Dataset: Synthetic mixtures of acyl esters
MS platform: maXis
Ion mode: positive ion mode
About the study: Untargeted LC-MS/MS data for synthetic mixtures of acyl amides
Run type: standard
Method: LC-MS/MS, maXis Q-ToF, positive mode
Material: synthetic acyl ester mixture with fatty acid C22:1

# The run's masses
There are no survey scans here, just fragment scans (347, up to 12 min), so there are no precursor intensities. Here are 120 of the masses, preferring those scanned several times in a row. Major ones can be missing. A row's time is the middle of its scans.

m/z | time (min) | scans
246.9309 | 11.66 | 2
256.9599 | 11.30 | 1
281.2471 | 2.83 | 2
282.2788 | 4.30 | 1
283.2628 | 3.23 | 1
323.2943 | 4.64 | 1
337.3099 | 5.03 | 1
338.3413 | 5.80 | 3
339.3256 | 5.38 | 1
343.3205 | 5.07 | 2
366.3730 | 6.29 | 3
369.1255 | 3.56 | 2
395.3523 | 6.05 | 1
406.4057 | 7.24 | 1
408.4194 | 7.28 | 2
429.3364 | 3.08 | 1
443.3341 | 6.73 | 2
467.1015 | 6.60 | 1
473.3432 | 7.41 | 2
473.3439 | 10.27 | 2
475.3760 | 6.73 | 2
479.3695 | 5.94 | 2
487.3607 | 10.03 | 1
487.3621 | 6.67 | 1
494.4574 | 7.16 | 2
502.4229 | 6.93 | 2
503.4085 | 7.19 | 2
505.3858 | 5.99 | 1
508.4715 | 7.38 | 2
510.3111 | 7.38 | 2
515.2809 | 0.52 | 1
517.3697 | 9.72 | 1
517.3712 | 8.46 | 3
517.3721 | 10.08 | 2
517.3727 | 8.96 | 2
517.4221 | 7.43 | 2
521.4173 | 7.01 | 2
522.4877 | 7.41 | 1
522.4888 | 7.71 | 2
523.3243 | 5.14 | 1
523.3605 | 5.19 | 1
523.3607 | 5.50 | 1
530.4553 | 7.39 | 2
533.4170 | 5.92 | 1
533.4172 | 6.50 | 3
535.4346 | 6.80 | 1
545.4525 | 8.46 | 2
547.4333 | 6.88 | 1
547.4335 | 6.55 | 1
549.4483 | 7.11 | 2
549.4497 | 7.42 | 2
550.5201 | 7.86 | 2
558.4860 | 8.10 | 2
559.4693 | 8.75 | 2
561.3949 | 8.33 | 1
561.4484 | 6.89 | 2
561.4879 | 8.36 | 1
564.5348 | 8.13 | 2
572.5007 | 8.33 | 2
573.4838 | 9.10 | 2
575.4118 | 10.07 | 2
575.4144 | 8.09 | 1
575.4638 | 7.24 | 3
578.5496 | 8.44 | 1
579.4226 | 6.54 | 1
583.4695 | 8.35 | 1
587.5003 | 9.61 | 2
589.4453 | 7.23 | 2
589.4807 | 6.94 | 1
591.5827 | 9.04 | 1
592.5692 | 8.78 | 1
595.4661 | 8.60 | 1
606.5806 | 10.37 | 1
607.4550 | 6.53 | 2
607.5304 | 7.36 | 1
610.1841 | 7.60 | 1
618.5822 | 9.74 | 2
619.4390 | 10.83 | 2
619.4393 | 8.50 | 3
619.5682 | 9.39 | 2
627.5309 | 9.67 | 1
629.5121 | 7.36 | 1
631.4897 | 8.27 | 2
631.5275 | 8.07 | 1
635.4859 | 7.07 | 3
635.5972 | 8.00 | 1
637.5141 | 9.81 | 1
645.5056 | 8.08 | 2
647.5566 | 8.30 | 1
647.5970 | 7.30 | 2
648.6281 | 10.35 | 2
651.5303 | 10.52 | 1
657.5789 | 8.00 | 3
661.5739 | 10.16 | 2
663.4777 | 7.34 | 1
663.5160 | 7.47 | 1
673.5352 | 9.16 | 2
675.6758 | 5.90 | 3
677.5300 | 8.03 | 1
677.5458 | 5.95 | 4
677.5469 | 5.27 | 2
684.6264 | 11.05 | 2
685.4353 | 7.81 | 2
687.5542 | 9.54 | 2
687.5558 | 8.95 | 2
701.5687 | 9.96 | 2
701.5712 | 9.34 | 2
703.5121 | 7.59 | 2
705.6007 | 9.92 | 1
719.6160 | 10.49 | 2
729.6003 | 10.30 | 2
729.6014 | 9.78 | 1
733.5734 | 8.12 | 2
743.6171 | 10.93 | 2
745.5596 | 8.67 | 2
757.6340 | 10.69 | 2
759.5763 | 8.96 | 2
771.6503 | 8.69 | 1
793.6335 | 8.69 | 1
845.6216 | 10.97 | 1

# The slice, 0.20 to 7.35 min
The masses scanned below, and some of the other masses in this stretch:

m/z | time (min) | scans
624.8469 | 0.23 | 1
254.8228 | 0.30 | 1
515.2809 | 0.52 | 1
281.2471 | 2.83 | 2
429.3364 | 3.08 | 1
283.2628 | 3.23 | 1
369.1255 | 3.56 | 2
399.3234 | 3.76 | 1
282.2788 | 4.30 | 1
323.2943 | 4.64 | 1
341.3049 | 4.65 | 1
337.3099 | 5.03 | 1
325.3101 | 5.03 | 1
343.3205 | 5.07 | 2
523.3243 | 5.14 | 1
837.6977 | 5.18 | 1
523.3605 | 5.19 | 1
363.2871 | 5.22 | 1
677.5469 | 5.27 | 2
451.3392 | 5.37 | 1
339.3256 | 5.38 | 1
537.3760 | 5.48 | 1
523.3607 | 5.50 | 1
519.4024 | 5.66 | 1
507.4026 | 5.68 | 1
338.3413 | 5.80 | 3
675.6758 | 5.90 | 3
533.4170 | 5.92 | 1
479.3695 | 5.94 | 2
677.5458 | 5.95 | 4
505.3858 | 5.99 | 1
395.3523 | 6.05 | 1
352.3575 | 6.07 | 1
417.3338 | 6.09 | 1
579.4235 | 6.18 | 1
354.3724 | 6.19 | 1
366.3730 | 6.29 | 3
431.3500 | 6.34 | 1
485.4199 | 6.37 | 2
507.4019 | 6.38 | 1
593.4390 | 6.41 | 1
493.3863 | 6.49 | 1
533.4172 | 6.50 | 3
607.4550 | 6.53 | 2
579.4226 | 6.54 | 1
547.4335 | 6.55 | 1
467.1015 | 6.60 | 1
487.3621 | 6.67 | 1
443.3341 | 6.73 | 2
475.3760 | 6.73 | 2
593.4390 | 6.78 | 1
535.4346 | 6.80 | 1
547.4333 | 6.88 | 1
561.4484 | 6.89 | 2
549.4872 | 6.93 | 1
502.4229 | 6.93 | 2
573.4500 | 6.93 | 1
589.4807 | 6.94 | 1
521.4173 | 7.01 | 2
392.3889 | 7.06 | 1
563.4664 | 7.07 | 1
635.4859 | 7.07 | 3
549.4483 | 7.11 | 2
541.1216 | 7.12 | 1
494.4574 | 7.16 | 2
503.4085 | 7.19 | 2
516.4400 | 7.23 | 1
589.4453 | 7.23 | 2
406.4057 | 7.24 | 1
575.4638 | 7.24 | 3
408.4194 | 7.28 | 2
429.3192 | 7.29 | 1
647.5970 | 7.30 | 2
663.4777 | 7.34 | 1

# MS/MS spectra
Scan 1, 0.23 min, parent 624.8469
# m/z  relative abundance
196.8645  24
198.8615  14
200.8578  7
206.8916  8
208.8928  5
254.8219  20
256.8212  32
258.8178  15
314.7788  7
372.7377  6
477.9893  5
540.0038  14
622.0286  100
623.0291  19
Reads as inorganic or metal-containing ion.

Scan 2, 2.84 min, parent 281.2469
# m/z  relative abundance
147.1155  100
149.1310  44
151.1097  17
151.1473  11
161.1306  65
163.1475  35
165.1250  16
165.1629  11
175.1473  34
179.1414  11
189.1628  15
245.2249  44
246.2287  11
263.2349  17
Best ion formula, uncertain: C18H33O2+. A better scan would help confirm this.

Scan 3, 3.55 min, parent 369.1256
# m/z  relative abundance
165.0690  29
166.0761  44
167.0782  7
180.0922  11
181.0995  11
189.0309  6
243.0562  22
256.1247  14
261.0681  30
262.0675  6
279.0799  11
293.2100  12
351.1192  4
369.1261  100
Ion formula C21H22O4P+; adduct and structure open. Class: Organic phosphoric acids and derivatives.
Peak assignments: 369.1261 = precursor | 279.0799 = C21H11O+ | 261.0681 = C14H14O3P+ | 256.1247 = C20H16+• | 189.0309 = C7H10O4P+ | 180.0922 = C14H12+• | 165.0690 = C13H9+

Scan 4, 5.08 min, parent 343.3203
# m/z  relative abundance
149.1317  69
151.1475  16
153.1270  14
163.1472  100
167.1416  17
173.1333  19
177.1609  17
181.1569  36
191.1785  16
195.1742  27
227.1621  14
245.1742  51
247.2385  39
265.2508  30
Formula: undetermined. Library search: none.

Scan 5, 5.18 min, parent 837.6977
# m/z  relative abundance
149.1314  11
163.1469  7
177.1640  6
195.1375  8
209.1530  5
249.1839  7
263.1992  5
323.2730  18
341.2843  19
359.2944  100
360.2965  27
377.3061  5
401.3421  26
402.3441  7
Best ion formula, uncertain: C54H93O6+.
Peak assignments: 401.3421 = C27H45O2+ | 377.3061 = C24H41O3+ | 359.2944 = C24H39O2+ | 341.2843 = C24H37O+ | 323.2730 = C24H35+ | 263.1992 = C17H27O2+ | 249.1839 = C16H25O2+ | 209.1530 = C13H21O2+ | 195.1375 = C12H19O2+ | 177.1640 = C13H21+ | 163.1469 = C12H19+ | 149.1314 = C11H17+

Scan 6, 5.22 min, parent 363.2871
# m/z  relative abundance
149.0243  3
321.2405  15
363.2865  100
Best ion formula, uncertain: C21H40NaO3+.
Peak assignments: 363.2865 = precursor | 321.2405 = C18H34NaO3+

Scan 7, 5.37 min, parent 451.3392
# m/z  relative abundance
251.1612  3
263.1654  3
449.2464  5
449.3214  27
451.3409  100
Best ion formula, uncertain: C25H48NaO5+. Another ion of the same compound would help confirm this.

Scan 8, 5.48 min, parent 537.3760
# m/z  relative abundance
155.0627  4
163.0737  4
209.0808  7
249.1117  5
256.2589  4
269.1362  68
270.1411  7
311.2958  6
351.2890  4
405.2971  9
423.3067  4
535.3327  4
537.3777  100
Best ion formula, uncertain: C29H54NaO7+.
Peak assignments: 537.3777 = precursor | 423.3067 = C23H44NaO5+ | 405.2971 = C23H42NaO4+ | 351.2890 = C22H39O3+ | 269.1362 = C12H22NaO5+ | 249.1117 = C14H17O4+ | 209.0808 = C11H13O4+

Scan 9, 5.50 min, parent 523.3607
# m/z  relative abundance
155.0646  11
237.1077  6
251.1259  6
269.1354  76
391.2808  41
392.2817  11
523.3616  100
Best ion formula, uncertain: C28H52NaO7+. Another ion of the same compound would help confirm this.
Peak assignments: 523.3616 = precursor | 391.2808 = C22H40NaO4+ | 269.1354 = C12H22NaO5+ | 251.1259 = C12H20NaO4+

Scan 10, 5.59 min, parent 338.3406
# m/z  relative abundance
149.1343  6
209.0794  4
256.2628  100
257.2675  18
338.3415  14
[M+H]+ of C22H43NO; a weak lead is N-cyclohexylhexadecanamide, CCCCCCCCCCCCCCCC(=O)NC1CCCCC1 or something close to it. A better scan would help confirm this.
Peak assignments: 338.3415 = precursor | 256.2628 = C16H34NO+

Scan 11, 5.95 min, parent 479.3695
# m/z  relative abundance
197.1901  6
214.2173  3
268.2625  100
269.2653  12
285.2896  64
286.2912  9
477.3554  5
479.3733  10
Candidate ion formulas, none certain: C24H51N2O7+ 0.15. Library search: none.

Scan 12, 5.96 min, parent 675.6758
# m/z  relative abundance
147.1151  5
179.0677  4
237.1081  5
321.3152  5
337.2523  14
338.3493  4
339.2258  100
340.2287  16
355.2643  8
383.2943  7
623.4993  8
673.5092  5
Ion formula C44H87N2O2+; adduct and structure open. A better scan would help confirm this. Much of the strong signal is not assigned to this ion.

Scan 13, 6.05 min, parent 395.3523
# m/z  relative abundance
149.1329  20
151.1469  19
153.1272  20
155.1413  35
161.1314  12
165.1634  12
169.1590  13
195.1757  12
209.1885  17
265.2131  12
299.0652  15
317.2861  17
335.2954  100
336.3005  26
Best ion formula, uncertain: C25H47O3+.
Peak assignments: 335.2954 = C22H39O2+ | 169.1590 = C11H21O+ | 165.1634 = C12H21+ | 161.1314 = C12H17+ | 153.1272 = C10H17O+ | 151.1469 = C11H19+ | 149.1329 = C11H17+

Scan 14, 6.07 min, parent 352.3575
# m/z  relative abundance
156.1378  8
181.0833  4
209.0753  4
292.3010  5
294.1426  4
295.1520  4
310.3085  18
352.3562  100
Best ion formula, uncertain: C23H46NO+. A better scan would help confirm this.
Peak assignments: 352.3562 = precursor | 310.3085 = C20H40NO+ | 156.1378 = C9H18NO+

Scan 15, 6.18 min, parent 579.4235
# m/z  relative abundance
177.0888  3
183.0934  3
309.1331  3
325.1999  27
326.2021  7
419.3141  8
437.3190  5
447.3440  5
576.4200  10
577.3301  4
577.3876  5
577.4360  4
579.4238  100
Best ion formula, uncertain: C32H60NaO7+. Another ion of the same compound would help confirm this.
Peak assignments: 579.4238 = precursor | 447.3440 = C26H48NaO4+ | 419.3141 = C24H44NaO4+ | 325.1999 = C18H29O5+ | 177.0888 = C9H14NaO2+

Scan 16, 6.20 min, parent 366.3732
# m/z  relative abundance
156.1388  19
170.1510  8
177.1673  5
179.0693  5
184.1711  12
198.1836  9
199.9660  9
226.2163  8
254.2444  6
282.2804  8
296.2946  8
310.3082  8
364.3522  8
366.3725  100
Best ion formula, uncertain: C24H48NO+. A better scan would help confirm this.

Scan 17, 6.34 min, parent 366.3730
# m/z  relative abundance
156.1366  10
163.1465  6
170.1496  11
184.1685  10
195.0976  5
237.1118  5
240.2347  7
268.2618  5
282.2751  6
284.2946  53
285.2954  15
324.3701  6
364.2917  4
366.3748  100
Candidate ion formulas, none certain: C24H48NO+ 0.35. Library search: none.

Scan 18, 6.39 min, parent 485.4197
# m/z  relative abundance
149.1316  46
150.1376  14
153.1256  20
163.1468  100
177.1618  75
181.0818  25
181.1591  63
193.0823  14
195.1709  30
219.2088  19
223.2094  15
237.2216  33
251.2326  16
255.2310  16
Best ion formula, uncertain: C29H57O5+. A better scan would help confirm this.

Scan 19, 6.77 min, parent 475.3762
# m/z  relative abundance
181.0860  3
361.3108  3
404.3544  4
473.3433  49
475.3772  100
Ion formula C28H52NaO4+; adduct and structure open. A better scan would help confirm this.

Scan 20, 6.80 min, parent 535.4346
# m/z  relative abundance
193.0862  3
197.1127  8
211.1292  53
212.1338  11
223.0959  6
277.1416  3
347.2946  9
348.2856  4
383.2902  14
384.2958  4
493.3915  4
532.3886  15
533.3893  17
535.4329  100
Best ion formula, uncertain: C31H60NaO5+. Another ion of the same compound would help confirm this.

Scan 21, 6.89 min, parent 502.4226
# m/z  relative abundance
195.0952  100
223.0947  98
Best ion formula, uncertain: C30H57NNaO3+. Another ion of the same compound would help confirm this.

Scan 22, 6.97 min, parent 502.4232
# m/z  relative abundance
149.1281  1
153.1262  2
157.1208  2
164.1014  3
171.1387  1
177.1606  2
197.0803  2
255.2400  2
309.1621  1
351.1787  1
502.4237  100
Best ion formula, uncertain: C30H57NNaO3+. Another ion of the same compound would help confirm this.

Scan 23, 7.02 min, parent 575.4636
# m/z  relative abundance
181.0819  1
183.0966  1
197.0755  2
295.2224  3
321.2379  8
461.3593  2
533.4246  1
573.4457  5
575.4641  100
Candidate ion formulas, none certain: C31H63N2O7+ 0.56. If C31H63N2O7+: fragment formulas: 461.3593 C24H49N2O6+, 321.2379 C15H33N2O5+, 295.2224 C13H31N2O5+, 197.0755 C5H13N2O6+, 183.0966 C5H15N2O5+, 181.0819 C5H13N2O5+. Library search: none.

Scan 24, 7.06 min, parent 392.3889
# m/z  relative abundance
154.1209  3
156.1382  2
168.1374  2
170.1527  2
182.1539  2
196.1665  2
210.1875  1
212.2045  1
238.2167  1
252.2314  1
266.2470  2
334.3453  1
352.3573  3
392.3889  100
Best ion formula, uncertain: C26H50NO+.
Peak assignments: 392.3889 = precursor | 352.3573 = C23H46NO+ | 334.3453 = C23H44N+ | 266.2470 = C17H32NO+ | 252.2314 = C16H30NO+ | 238.2167 = C15H28NO+ | 182.1539 = C11H20NO+ | 170.1527 = C10H20NO+ | 168.1374 = C10H18NO+ | 156.1382 = C9H18NO+

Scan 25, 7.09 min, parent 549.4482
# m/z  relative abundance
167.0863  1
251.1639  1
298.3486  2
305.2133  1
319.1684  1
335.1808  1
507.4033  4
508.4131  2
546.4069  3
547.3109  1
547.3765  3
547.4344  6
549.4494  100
Best ion formula, uncertain: C32H62NaO5+. Another ion of the same compound would help confirm this.

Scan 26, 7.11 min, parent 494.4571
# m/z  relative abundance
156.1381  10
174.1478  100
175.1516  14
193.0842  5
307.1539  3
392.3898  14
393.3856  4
Best ion formula, uncertain: C31H60NO3+.
Peak assignments: 392.3898 = C26H50NO+ | 174.1478 = C9H20NO2+ | 156.1381 = C9H18NO+

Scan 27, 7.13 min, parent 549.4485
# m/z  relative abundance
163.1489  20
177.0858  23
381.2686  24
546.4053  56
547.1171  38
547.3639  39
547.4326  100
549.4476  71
Best ion formula, uncertain: C32H62NaO5+. Another ion of the same compound would help confirm this.

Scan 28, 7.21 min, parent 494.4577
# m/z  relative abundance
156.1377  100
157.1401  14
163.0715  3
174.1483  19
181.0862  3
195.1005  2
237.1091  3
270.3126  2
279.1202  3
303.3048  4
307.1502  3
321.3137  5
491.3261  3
Best ion formula, uncertain: C31H60NO3+.
Peak assignments: 321.3137 = C22H41O+ | 174.1483 = C9H20NO2+ | 156.1377 = C9H18NO+

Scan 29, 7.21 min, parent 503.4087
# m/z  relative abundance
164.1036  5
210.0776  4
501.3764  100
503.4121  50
Best ion formula, uncertain: C30H56NaO4+. A better scan would help confirm this.

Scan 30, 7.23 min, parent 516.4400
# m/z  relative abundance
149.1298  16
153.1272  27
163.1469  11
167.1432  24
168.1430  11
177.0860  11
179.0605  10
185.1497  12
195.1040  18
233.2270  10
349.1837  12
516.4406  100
Best ion formula, uncertain: C31H59NNaO3+. Another ion of the same compound would help confirm this.
Peak assignments: 516.4406 = precursor | 233.2270 = C17H29+ | 167.1432 = C11H19O+ | 163.1469 = C12H19+ | 153.1272 = C10H17O+

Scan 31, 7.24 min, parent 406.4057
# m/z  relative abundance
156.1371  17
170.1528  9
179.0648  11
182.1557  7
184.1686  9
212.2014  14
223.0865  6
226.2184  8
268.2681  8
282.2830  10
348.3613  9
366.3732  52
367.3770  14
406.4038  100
[M+H]+ of C27H51NO; a weak lead is amyl amine-C22:2, CCCCCC=CCC=CCCCCCCCCCCCC(=O)NCCCCC or something close to it.
Peak assignments: 406.4038 = precursor | 366.3732 = C24H48NO+ | 348.3613 = C24H46N+ | 212.2014 = C13H26NO+ | 184.1686 = C11H22NO+ | 170.1528 = C10H20NO+ | 156.1371 = C9H18NO+
Candidates for C27H51NO [M+H]+, with the chance of each: amyl amine-C22:2, CCCCCC=CCC=CCCCCCCCCCCCC(=O)NCCCCC, p=0.13 | N-nonyloctadeca-9,12-dienamide, CCCCCC=CCC=CCCCCCCCC(=O)NCCCCCCCCC, p=0.05 | not listed, p=0.82

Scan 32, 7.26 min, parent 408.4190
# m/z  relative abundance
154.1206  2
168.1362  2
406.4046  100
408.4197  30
Ion formula C27H54NO+; adduct and structure open. A better scan would help confirm this.

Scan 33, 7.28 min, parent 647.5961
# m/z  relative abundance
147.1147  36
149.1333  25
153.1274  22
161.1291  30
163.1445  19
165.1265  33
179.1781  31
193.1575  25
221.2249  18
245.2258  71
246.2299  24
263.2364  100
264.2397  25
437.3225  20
Best ion formula, uncertain: C42H79O4+. A better scan would help confirm this.

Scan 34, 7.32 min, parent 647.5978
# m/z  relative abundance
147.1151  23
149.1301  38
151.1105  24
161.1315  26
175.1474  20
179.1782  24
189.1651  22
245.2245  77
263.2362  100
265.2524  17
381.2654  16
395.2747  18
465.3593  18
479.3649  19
Best ion formula, uncertain: C42H79O4+.

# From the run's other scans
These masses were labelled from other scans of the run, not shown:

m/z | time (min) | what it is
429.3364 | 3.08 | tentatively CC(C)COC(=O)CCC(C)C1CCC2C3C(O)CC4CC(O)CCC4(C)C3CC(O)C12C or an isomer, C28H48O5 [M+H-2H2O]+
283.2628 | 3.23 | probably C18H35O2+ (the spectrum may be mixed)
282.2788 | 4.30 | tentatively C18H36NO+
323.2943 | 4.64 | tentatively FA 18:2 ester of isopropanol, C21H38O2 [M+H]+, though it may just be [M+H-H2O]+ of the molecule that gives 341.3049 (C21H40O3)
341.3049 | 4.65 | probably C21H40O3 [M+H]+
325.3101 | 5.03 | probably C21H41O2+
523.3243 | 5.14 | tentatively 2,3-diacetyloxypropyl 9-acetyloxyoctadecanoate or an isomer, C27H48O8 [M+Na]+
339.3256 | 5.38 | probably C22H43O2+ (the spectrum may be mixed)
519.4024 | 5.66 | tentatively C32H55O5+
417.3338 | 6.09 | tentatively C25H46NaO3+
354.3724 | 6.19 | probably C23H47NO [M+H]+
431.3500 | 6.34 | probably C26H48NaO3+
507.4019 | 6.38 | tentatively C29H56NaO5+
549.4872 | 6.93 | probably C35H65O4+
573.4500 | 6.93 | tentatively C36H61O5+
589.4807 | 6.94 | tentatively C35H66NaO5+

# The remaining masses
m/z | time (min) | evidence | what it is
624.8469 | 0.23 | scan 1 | probably an inorganic or metal-containing ion
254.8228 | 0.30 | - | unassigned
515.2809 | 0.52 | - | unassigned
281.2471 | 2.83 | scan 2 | tentatively C18H33O2+
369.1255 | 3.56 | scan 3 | C21H22O4P+
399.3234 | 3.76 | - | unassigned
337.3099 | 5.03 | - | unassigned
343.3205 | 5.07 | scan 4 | unassigned
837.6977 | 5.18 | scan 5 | tentatively C54H93O6+
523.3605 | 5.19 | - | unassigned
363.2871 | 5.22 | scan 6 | tentatively C21H40NaO3+
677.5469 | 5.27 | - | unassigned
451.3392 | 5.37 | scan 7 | tentatively C25H48NaO5+
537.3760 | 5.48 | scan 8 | tentatively C29H54NaO7+
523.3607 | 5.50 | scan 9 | tentatively C28H52NaO7+
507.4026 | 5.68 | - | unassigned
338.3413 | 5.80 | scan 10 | tentatively N-cyclohexylhexadecanamide or an isomer, C22H43NO [M+H]+, usually a lab contaminant
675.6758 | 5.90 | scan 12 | probably C44H87N2O2+ (the spectrum may be mixed)
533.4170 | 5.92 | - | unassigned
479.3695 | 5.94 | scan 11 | unassigned
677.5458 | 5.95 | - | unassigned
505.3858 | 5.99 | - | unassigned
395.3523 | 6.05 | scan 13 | tentatively C25H47O3+
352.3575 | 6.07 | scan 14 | tentatively C23H46NO+
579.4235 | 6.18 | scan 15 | tentatively C32H60NaO7+
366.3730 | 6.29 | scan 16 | tentatively C24H48NO+
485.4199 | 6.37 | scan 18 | tentatively C29H57O5+
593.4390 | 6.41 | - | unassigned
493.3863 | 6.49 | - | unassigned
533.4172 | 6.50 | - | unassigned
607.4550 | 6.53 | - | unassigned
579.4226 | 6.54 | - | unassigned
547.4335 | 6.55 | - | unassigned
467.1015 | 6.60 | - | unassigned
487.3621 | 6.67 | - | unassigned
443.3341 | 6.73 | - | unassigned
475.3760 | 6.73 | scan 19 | probably C28H52NaO4+
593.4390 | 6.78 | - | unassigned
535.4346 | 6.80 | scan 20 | tentatively C31H60NaO5+
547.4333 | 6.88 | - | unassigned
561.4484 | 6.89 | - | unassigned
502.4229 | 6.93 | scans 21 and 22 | tentatively C30H57NNaO3+
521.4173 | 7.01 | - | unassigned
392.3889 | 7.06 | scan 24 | tentatively C26H50NO+
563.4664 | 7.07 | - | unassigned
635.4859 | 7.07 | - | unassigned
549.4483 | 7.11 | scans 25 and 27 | tentatively C32H62NaO5+
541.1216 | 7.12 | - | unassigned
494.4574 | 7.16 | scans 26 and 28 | tentatively C31H60NO3+
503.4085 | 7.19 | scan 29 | tentatively C30H56NaO4+
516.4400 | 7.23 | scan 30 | tentatively C31H59NNaO3+
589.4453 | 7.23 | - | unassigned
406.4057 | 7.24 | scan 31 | tentatively amyl amine-C22:2 or an isomer, C27H51NO [M+H]+
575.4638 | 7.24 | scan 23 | unassigned
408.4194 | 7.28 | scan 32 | probably C27H54NO+
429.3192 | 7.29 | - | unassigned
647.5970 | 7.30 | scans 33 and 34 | tentatively C42H79O4+
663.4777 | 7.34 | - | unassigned